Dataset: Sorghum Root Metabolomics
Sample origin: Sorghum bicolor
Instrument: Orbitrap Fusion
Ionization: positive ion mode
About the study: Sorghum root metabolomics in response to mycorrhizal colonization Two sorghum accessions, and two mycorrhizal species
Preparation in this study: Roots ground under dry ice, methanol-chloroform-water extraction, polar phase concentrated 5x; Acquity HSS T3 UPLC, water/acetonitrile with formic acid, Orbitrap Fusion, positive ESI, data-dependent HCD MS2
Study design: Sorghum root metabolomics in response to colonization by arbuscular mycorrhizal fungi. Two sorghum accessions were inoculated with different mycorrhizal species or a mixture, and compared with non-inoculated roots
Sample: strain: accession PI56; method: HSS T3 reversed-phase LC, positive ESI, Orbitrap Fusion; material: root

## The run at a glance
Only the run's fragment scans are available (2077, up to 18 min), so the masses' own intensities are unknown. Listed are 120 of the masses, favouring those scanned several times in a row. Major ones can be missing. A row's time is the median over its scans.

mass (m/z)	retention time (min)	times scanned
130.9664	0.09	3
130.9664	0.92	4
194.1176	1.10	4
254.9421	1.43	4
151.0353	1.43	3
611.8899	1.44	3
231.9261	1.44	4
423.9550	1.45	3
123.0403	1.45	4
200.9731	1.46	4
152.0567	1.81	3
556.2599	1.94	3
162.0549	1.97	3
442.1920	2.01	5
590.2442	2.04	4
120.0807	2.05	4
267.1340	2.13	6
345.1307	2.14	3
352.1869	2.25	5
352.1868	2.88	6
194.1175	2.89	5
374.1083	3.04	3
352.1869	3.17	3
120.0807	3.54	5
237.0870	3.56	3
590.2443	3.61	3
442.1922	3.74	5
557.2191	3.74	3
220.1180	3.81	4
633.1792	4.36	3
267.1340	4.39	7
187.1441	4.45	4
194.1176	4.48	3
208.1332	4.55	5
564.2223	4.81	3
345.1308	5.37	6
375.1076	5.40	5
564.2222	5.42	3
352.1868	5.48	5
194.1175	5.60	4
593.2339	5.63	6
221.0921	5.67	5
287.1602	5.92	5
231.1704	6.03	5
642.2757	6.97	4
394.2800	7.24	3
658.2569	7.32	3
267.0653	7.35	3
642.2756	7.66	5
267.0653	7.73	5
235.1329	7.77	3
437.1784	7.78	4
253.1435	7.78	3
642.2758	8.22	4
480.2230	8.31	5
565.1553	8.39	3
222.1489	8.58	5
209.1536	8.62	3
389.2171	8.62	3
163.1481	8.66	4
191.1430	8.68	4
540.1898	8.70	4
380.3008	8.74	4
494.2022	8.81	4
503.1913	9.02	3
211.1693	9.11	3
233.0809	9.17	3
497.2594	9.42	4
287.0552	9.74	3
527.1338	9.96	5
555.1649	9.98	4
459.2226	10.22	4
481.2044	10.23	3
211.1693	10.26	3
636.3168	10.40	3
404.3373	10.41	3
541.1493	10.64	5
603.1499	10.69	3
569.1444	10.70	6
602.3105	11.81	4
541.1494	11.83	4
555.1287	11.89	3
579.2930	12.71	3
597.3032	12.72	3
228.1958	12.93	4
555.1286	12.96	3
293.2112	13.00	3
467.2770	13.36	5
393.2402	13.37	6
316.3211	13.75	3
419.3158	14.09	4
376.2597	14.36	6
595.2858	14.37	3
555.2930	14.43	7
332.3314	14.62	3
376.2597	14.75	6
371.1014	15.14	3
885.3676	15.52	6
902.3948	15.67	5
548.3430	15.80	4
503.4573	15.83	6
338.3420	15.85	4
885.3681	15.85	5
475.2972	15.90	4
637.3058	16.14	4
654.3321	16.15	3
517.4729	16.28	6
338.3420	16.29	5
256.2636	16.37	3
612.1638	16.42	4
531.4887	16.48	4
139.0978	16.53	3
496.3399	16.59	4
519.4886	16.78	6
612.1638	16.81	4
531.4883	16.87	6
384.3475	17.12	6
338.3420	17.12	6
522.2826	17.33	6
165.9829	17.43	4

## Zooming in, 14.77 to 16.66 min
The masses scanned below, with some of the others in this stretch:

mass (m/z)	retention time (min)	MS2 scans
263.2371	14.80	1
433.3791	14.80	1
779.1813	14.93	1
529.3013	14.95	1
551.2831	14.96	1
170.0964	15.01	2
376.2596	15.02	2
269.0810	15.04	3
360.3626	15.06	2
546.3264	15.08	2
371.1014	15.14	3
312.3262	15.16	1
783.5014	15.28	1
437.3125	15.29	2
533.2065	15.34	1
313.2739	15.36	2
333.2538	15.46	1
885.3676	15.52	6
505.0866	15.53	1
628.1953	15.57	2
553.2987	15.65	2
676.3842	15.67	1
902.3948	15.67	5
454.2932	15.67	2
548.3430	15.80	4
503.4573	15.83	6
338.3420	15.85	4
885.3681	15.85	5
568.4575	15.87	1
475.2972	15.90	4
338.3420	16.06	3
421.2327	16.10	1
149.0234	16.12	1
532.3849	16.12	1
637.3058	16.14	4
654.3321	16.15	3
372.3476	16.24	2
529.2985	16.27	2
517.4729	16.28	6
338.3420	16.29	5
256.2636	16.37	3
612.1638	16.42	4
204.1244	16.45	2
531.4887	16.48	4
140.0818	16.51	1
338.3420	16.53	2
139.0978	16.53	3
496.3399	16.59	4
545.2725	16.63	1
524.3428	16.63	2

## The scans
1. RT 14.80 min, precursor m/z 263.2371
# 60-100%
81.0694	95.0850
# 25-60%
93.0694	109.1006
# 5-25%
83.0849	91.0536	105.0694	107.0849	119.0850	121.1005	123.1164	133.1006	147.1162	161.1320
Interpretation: The ion is C18H31O+. Class: Fatty Acyls.
Fragment ions:
81.0694: C6H9+
83.0849: C6H11+
91.0536: C7H7+
93.0694: C7H9+
95.0850: C7H11+
105.0694: C8H9+
107.0849: C8H11+
109.1006: C8H13+
119.0850: C9H11+
121.1005: C9H13+
123.1164: C9H15+
133.1006: C10H13+
147.1162: C11H15+
161.1320: C12H17+

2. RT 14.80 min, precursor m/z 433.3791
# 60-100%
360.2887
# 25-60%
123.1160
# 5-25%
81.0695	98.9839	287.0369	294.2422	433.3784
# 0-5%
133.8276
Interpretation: Ion formula probably C27H49N2O2+.
Fragment ions:
81.0695: C6H9+
123.1160: C9H15+
294.2422: C18H32NO2+
360.2887: C23H38NO2+ loss of C4H11N
433.3784: precursor

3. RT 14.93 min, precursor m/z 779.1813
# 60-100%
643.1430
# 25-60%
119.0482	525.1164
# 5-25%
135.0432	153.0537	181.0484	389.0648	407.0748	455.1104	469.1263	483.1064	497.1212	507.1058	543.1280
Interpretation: Ion formula probably C38H35O18+.
Structure candidates for C38H34O18 [M+H]+, most likely first:
Penicixanthone F, CC12Oc3ccc(-c4ccc5c(c4O)C(O)=C4C(=O)C6OC6(C)C(OC(=O)CCC(=O)O)C4(C)O5)c(O)c3C(O)=C1C(=O)C1OC1(C)C2OC(=O)CCC(=O)O (19%)
Cryptosporioptide B, CCC(C(=O)O)C(=O)OC1C2(C)Oc3ccc(-c4ccc5c(c4O)C(O)=C4C(=O)C6OC6(C)C(OC(=O)CC(=O)O)C4(C)O5)c(O)c3C(O)=C2C(=O)C2OC21C (6%)
Cryptosporioptide, COC(=O)CC(=O)OC1C2(C)Oc3ccc(-c4ccc5c(c4O)C(O)=C4C(=O)C6OC6(C)C(OC(=O)CC(=O)OC)C4(C)O5)c(O)c3C(O)=C2C(=O)C2OC21C (4%)
something else (71%)
Fragment ions:
119.0482: C8H7O+
135.0432: C8H7O2+
153.0537: C8H9O3+
181.0484: C9H9O4+
389.0648: C22H13O7+
407.0748: C22H15O8+
455.1104: C27H19O7+
469.1263: C28H21O7+
483.1064: C28H19O8+
497.1212: C29H21O8+
507.1058: C30H19O8+
525.1164: C30H21O9+
643.1430: C34H27O13+

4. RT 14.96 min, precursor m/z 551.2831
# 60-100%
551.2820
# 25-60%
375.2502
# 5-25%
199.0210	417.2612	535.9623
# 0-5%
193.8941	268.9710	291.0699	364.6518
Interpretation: Ion C27H44NaO10+, likely [M+Na]+ of C27H44O10; structure open.
Fragment ions:
199.0210: C6H8NaO6+
291.0699: C11H15O9+
375.2502: C23H35O4+
417.2612: C25H37O5+
551.2820: precursor

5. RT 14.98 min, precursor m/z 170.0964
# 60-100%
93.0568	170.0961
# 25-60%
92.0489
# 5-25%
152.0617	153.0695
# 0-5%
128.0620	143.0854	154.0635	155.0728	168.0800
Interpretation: Level 2: Diphenylamine | C12H11N | [M+H]+ | c1cccc(Nc2ccccc2)c1. Compound class: Benzene and substituted derivatives.
Fragment ions:
92.0489: C6H6N+ loss of C6H6
93.0568: C6H7N+•
143.0854: C11H11+ loss of HCN
153.0695: C12H9+ loss of NH3
170.0961: precursor

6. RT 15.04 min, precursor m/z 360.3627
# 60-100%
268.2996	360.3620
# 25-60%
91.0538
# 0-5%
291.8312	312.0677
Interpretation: The ion is C25H46N+. Class: Benzene and substituted derivatives.
Fragment ions:
91.0538: C7H7+
268.2996: C18H38N+ loss of C7H8
360.3620: precursor

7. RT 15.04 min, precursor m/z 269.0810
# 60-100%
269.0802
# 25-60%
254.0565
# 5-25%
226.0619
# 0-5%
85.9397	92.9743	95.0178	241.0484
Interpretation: Ion C16H13O4+, likely [M+H]+ of C16H12O4; structure open.
Fragment ions:
226.0619: C14H10O3+•
241.0484: C14H9O4+ loss of C2H4
254.0565: C15H10O4+•
269.0802: precursor

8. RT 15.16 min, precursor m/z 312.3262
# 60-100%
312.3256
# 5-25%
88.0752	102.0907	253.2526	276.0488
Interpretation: Ion C20H42NO+, likely [M+H]+ of C20H41NO; structure open.
Structure candidates for C20H41NO [M+H]+, most likely first:
4-hexadecylmorpholine, CCCCCCCCCCCCCCCCN1CCOCC1 (48%)
Icosanamide, CCCCCCCCCCCCCCCCCCCC(N)=O (10%)
2-hexadecyloxazinane, CCCCCCCCCCCCCCCCN1CCCCO1 (7%)
something else (35%)
Fragment ions:
88.0752: C4H10NO+
102.0907: C5H12NO+
312.3256: precursor

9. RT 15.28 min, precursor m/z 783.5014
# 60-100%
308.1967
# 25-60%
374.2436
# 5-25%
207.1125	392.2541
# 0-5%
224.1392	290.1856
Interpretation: The ion is C42H67N6O8+. Class: Benzene and substituted derivatives. This ion alone may not settle the call.
Fragment ions:
207.1125: C11H15N2O2+
224.1392: C11H18N3O2+
308.1967: C18H28O4+•
374.2436: C23H34O4+•

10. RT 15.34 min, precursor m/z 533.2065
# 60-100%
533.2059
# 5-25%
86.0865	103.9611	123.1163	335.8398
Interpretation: Ion formula probably C29H35NaO6P+. This ion alone may not settle the call.

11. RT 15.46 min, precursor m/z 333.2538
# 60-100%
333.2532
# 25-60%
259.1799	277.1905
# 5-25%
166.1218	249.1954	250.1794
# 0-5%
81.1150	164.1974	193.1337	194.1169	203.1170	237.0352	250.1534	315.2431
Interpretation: Ion C20H33N2O2+, likely [M+H]+ of C20H32N2O2; structure open. Class: Benzene and substituted derivatives.
Structure candidates for C20H32N2O2 [M+H]+, most likely first:
CC(C)(C)C(=O)Nc1cc(NC(=O)C(C)(C)C)cc(C(C)(C)C)c1 (in silico) (20%)
something else (80%)
Fragment ions:
166.1218: C10H16NO+
194.1169: C11H16NO2+
203.1170: C12H15N2O+
249.1954: C15H25N2O+ loss of C5H8O
250.1794: C15H24NO2+ loss of C5H9N
259.1799: C16H23N2O+ loss of C4H10O
277.1905: C16H25N2O2+ loss of C4H8
333.2532: precursor

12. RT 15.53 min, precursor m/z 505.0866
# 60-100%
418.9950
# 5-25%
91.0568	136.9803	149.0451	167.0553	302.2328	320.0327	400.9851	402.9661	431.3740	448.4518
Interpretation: Small ions: 167.0553 C6H7N4O2+, 149.0451 C6H5N4O+.

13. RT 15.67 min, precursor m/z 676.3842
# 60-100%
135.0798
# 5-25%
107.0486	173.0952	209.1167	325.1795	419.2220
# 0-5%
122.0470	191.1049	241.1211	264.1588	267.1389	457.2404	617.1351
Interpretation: Ion C40H54NO8+, likely [M+NH4]+ of C40H50O8; structure open. Class: Benzene and substituted derivatives.
Fragment ions:
107.0486: C7H7O+
135.0798: C9H11O+
173.0952: C12H13O+
209.1167: C12H17O3+

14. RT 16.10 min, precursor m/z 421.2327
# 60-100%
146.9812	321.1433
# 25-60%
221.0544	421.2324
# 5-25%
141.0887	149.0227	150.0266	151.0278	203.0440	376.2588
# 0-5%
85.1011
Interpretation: Putatively Tri(butoxyethyl)phosphate (C18H39O7P, [M+Na]+): CCCCOCCOP(=O)(OCCOCCCC)OCCOCCCC.
Fragment ions:
141.0887: C6H14NaO2+
146.9812: C2H5NaO4P+
203.0440: C6H13NaO4P+
221.0544: C6H15NaO5P+
421.2324: precursor

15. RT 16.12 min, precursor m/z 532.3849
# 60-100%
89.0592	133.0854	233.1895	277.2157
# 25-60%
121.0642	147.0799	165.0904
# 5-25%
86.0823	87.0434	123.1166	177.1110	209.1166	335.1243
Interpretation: [M+NH4]+ of C28H50O8, probably CC(C)(C)CC(C)(C)c1ccc(OCCOCCOCCOCCOCCOCCOCCO)cc1.
Structure candidates for C28H50O8 [M+NH4]+, most likely first:
CC(C)(C)CC(C)(C)c1ccc(OCCOCCOCCOCCOCCOCCOCCO)cc1 (73%)
something else (27%)
Fragment ions:
87.0434: C4H7O2+
121.0642: C8H9O+
123.1166: C9H15+
147.0799: C10H11O+
165.0904: C10H13O2+
209.1166: C12H17O3+
233.1895: C16H25O+
277.2157: C18H29O2+

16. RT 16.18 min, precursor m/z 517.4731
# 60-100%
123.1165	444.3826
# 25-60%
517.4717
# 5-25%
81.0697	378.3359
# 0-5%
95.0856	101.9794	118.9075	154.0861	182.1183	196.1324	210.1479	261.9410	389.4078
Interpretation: Best formula C33H60N2O2 as [M+H]+; not identified further.
Fragment ions:
81.0697: C6H9+
123.1165: C9H15+
378.3359: C24H44NO2+
444.3826: C29H50NO2+ loss of C4H11N
517.4717: precursor

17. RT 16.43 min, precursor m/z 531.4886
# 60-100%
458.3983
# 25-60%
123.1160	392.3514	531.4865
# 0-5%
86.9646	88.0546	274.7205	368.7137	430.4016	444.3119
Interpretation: Best formula C34H62N2O2 as [M+H]+; not identified further.
Fragment ions:
123.1160: C9H15+
392.3514: C25H46NO2+
430.4016: C29H52NO+
458.3983: C30H52NO2+ loss of C4H11N
531.4865: precursor

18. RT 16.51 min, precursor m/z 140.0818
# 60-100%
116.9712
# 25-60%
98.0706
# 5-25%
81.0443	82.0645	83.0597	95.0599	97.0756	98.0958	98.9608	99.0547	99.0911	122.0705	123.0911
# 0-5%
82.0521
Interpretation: Ion C6H10N3O+, likely [M+H]+ of C6H9N3O; structure open. Much of the strong signal is not assigned to this ion.

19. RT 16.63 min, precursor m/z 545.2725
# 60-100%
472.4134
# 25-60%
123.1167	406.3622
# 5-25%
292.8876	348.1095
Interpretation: The ion is C25H46KO10+. This ion alone may not settle the call. Much of the strong signal is not assigned to this ion.

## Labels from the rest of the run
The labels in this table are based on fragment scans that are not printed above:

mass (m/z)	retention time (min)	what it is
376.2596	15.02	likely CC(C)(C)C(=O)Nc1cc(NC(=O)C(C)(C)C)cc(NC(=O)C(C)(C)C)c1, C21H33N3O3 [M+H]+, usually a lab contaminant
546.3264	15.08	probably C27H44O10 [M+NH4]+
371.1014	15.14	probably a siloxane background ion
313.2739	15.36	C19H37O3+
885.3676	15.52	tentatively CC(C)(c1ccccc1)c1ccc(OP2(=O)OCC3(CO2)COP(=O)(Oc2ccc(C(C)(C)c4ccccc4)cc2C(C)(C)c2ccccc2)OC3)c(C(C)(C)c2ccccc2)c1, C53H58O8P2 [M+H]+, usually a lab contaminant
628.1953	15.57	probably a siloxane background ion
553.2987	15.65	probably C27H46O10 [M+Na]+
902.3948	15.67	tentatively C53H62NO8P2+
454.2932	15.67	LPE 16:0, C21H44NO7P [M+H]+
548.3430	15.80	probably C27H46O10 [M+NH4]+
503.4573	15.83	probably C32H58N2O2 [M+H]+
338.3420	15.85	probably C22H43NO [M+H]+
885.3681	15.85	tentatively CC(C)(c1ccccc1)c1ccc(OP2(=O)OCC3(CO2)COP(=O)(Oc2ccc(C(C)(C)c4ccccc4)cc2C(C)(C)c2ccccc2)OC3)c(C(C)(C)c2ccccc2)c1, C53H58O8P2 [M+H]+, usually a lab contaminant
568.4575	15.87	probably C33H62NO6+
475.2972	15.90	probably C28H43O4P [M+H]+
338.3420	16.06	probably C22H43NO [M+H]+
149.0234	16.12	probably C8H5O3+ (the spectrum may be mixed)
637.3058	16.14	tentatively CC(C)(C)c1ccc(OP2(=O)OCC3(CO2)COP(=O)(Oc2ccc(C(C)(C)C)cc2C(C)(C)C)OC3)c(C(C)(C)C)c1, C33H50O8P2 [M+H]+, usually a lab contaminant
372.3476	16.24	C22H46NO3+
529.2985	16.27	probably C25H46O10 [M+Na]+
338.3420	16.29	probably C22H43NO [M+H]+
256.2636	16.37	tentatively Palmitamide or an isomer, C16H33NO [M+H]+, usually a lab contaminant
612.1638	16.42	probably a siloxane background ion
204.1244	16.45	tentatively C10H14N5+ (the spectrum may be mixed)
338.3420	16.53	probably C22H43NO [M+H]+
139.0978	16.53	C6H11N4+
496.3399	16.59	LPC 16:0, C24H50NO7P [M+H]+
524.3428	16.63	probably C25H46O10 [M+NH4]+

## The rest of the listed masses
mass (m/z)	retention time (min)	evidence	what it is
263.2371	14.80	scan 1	C18H31O+
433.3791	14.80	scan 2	tentatively C27H49N2O2+
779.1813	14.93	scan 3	tentatively C38H35O18+
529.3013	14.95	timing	probably [M+H]+ of the molecule that gives 551.2831 (C27H44O10)
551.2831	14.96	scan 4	probably C27H44O10 [M+Na]+
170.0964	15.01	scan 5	putatively Diphenylamine, C12H11N [M+H]+
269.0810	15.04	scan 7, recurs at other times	probably C16H12O4 [M+H]+ (perhaps background, or a peak's tail)
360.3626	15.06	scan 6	C25H46N+
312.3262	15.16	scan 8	probably C20H41NO [M+H]+
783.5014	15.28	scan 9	probably C42H67N6O8+
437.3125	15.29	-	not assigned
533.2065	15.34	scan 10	tentatively C29H35NaO6P+
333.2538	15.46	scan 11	probably C20H32N2O2 [M+H]+
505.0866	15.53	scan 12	not assigned
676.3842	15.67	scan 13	probably C40H50O8 [M+NH4]+
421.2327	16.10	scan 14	putatively Tri(butoxyethyl)phosphate, C18H39O7P [M+Na]+, usually a lab contaminant
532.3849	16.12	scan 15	likely CC(C)(C)CC(C)(C)c1ccc(OCCOCCOCCOCCOCCOCCOCCO)cc1, C28H50O8 [M+NH4]+, usually a lab contaminant
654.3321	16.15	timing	probably [M+NH4]+ of the molecule that gives 637.3058 (C33H50O8P2), usually a lab contaminant
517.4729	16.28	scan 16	probably C33H60N2O2 [M+H]+
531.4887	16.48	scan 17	probably C34H62N2O2 [M+H]+
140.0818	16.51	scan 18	probably C6H9N3O [M+H]+ (the spectrum may be mixed)
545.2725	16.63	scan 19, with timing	probably [M+K]+ of the molecule that gives 524.3428 (C25H46O10)

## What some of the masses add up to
- At 14.96 min, 2 masses probably come from one molecule, C27H44O10: 551.2831 [M+Na]+ and 529.3013 [M+H]+.
- At 16.14 min, 2 masses probably come from one molecule, tentatively CC(C)(C)c1ccc(OP2(=O)OCC3(CO2)COP(=O)(Oc2ccc(C(C)(C)C)cc2C(C)(C)C)OC3)c(C(C)(C)C)c1 (C33H50O8P2), usually a lab contaminant: 637.3058 [M+H]+ and 654.3321 [M+NH4]+.
- At 16.63 min, 2 masses probably come from one molecule, C25H46O10: 524.3428 [M+NH4]+ and 545.2725 [M+K]+.